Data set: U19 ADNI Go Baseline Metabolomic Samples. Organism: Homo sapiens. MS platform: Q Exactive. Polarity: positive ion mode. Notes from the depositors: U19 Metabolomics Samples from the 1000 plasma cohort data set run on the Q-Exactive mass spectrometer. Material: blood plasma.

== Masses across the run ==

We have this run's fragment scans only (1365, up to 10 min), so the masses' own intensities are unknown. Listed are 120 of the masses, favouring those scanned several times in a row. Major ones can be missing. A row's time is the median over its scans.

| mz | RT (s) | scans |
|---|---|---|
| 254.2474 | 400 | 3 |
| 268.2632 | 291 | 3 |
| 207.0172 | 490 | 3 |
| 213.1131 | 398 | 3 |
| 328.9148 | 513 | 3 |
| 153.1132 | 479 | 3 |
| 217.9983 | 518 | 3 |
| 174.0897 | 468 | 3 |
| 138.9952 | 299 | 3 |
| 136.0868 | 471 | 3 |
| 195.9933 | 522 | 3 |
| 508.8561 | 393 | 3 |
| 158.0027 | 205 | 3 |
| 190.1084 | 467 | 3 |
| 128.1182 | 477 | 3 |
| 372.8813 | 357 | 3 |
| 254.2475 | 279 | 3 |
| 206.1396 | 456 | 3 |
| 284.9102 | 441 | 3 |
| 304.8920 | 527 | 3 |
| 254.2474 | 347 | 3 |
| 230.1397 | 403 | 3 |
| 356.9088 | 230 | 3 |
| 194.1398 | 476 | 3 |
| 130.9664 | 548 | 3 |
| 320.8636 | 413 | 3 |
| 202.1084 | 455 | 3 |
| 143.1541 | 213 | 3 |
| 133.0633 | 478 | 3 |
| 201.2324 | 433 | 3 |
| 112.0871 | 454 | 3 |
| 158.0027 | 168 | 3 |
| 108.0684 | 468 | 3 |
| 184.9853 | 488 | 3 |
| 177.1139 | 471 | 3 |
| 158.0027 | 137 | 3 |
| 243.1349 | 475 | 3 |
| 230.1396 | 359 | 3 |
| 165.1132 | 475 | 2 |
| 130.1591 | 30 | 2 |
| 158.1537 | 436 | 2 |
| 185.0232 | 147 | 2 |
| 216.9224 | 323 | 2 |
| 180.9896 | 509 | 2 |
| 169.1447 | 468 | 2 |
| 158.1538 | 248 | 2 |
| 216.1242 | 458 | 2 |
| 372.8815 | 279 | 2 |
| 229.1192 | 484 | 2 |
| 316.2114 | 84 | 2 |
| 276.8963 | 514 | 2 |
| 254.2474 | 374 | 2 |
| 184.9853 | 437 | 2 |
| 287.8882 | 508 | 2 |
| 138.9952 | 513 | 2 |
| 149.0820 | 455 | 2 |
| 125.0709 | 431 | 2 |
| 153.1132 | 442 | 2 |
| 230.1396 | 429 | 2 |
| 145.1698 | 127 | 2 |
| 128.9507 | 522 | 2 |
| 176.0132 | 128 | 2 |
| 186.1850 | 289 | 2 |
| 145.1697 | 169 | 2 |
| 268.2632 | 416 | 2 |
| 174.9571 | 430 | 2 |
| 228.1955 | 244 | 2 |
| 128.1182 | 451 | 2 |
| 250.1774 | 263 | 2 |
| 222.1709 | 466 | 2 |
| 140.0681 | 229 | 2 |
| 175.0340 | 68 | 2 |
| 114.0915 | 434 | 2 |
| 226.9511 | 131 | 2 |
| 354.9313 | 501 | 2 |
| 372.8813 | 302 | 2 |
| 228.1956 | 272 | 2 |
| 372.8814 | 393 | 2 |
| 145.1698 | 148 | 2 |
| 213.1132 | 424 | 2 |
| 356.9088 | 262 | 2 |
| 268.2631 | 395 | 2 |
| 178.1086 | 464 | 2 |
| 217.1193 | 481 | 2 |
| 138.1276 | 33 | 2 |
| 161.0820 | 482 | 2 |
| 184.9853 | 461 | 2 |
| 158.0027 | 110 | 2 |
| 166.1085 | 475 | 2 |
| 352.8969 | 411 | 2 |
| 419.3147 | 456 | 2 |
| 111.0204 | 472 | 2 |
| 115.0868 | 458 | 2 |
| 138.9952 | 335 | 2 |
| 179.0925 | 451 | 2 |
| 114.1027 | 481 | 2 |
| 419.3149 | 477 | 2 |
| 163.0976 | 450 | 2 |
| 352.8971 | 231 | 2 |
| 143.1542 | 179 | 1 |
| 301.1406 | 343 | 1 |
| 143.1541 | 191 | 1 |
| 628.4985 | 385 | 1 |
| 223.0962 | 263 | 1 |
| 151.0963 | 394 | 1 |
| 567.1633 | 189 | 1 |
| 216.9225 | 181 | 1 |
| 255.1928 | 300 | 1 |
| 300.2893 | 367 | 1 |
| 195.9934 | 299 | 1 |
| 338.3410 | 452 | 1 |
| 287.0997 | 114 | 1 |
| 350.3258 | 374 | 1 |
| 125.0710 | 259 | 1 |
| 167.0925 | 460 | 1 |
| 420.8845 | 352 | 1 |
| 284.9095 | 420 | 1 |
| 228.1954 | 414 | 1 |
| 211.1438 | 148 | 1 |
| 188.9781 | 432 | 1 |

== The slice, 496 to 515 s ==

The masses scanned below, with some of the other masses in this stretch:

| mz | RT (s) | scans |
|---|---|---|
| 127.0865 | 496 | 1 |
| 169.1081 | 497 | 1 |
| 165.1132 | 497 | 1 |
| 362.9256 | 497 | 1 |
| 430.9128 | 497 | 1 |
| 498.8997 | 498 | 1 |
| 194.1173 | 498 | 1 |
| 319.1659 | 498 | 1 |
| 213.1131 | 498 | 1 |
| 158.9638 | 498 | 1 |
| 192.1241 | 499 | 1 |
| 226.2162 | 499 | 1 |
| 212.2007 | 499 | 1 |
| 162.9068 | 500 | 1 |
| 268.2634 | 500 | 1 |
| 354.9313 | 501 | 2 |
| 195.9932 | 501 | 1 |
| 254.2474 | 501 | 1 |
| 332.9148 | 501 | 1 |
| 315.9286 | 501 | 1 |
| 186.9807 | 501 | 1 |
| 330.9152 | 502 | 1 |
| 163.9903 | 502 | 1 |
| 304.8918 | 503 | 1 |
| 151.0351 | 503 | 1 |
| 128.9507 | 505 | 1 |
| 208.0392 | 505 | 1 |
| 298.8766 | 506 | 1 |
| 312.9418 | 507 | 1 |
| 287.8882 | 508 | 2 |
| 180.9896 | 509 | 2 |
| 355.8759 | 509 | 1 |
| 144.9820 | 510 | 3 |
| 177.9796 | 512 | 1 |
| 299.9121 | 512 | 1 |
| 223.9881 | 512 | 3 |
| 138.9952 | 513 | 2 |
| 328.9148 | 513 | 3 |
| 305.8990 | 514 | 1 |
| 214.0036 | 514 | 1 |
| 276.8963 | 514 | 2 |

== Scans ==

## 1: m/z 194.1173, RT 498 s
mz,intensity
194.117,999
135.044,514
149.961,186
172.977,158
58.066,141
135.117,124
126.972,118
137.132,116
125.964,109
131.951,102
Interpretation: Ion C11H16NO2+, likely [M+H]+ of C11H15NO2; structure open.

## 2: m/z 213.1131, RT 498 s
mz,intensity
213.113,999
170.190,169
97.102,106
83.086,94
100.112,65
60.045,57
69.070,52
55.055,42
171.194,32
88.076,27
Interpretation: Tentative composition C12H13N4+. Another ion of the same compound would help confirm this.

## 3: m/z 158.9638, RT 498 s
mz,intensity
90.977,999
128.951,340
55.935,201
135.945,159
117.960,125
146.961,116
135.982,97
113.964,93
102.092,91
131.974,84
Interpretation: Likely salt cluster ion. (p = 0.80)

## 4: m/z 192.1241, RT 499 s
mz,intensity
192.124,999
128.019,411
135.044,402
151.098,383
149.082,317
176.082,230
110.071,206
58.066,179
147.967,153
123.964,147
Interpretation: Composition C9H14N5+; not identified further. A better scan would help confirm this.

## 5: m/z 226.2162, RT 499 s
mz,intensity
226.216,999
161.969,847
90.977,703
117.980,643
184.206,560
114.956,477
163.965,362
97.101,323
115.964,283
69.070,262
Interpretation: Likely inorganic or metal-containing ion. (p = 0.80)

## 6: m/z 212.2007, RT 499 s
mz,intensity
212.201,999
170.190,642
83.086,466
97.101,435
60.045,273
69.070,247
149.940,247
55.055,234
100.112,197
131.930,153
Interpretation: Ion C13H26NO+, likely [M+H]+ of C13H25NO; structure open. (p = 0.85).
Peaks: 55.055 = C4H7+; 60.045 = C2H6NO+; 69.070 = C5H9+; 83.086 = C6H11+; 97.101 = C7H13+; 100.112 = C6H14N+; 170.190 = C11H24N+ (loss of C2H2O); 212.201 = C13H26NO+ precursor

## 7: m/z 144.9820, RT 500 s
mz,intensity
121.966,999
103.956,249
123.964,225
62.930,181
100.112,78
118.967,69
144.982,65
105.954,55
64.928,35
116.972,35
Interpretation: Likely inorganic or metal-containing ion. (p = 0.80)

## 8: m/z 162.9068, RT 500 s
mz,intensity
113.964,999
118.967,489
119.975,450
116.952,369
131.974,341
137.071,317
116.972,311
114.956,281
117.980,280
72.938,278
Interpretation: Likely inorganic or metal-containing ion. (p = 0.80)

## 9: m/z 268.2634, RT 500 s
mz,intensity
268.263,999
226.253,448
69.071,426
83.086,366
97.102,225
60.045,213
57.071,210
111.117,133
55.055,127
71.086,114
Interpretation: Tentative composition C17H34NO+. (p = 0.88).
Peaks: 55.055 = C4H7+; 57.071 = C4H9+; 60.045 = C2H6NO+; 69.071 = C5H9+; 71.086 = C5H11+; 83.086 = C6H11+; 97.102 = C7H13+; 111.117 = C8H15+; 226.253 = C15H32N+ (loss of C2H2O); 268.263 = C17H34NO+ precursor

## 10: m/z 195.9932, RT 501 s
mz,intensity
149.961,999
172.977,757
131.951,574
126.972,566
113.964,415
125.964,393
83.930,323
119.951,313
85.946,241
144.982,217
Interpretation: Likely inorganic or metal-containing ion. (p = 0.80)

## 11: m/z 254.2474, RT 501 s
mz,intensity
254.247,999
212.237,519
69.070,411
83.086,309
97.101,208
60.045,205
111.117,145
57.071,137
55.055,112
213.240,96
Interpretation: Ion C16H32NO+, likely [M+H]+ of C16H31NO; structure open. (p = 0.82).
Peaks: 55.055 = C4H7+; 57.071 = C4H9+; 60.045 = C2H6NO+; 69.070 = C5H9+; 83.086 = C6H11+; 97.101 = C7H13+; 111.117 = C8H15+; 212.237 = C14H30N+ (loss of C2H2O); 254.247 = C16H32NO+ precursor

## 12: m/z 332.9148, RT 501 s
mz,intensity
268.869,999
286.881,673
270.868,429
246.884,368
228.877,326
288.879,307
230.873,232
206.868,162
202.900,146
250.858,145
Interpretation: Likely inorganic or metal-containing ion. (p = 0.80)

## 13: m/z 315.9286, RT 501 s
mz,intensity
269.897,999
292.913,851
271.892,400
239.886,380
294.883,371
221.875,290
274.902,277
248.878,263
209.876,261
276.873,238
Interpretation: Likely inorganic or metal-containing ion. (p = 0.80)

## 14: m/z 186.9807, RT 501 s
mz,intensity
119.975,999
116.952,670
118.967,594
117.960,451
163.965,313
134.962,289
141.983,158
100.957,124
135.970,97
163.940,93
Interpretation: Likely inorganic or metal-containing ion. (p = 0.80)

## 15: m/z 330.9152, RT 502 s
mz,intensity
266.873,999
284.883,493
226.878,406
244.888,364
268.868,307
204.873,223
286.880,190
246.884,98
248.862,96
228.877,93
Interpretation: Likely inorganic or metal-containing ion. (p = 0.80)

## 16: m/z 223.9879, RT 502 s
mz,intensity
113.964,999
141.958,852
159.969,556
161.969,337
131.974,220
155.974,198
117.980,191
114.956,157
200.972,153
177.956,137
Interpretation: Likely inorganic or metal-containing ion. (p = 0.80)

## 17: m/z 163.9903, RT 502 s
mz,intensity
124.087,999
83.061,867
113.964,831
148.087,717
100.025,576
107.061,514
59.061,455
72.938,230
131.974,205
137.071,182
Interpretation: Reads as iron adduct ion (FeC5H6N3+). A better scan would help confirm this. (p = 0.78)

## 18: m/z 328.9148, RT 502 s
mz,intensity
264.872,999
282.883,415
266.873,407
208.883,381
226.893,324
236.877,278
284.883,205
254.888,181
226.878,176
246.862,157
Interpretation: Likely inorganic or metal-containing ion. (p = 0.80)

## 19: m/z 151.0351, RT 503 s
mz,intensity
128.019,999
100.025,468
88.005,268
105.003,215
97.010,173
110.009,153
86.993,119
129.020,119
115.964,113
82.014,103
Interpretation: Reads as magnesium adduct ion (MgC5H7N2O2+). (p = 0.79)

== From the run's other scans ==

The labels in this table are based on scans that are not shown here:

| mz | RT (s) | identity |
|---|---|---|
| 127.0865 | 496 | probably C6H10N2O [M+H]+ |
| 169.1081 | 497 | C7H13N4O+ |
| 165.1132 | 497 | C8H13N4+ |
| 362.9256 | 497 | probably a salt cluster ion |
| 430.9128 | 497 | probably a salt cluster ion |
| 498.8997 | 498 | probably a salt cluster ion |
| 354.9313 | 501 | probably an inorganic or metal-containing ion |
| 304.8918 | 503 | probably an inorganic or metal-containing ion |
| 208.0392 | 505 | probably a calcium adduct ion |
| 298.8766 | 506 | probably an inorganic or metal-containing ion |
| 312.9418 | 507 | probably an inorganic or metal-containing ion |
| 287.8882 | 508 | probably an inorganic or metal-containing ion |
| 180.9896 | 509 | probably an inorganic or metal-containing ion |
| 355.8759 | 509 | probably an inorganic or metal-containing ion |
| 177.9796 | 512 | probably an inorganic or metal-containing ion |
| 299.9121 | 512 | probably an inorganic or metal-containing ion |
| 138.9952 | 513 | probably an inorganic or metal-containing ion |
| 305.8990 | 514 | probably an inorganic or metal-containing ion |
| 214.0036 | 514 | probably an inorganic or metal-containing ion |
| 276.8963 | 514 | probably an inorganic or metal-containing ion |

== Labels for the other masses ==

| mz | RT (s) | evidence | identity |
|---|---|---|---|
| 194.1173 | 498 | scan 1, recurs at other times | probably C11H15NO2 [M+H]+ (perhaps background, or a peak's tail) |
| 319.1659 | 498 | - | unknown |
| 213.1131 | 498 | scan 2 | tentatively C12H13N4+ |
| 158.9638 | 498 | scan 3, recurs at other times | probably a salt cluster ion (perhaps background, or a peak's tail) |
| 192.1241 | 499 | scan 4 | probably C9H14N5+ |
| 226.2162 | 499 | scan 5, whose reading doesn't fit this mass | unknown |
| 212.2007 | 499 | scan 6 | probably C13H25NO [M+H]+ |
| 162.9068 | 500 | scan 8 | probably an inorganic or metal-containing ion |
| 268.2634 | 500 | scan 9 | tentatively C17H34NO+ |
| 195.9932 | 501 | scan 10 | probably an inorganic or metal-containing ion |
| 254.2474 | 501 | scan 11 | probably C16H31NO [M+H]+ |
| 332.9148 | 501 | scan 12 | probably an inorganic or metal-containing ion |
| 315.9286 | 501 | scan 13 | probably an inorganic or metal-containing ion |
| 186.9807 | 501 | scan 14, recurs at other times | probably an inorganic or metal-containing ion (perhaps background, or a peak's tail) |
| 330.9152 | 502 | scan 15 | probably an inorganic or metal-containing ion |
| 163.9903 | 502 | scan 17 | probably an iron adduct ion |
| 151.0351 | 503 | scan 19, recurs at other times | probably a magnesium adduct ion (perhaps background, or a peak's tail) |
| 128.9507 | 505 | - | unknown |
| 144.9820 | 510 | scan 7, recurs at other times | probably an inorganic or metal-containing ion (perhaps background, or a peak's tail) |
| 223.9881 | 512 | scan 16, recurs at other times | probably an inorganic or metal-containing ion (perhaps background, or a peak's tail) |
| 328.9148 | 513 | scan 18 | probably an inorganic or metal-containing ion |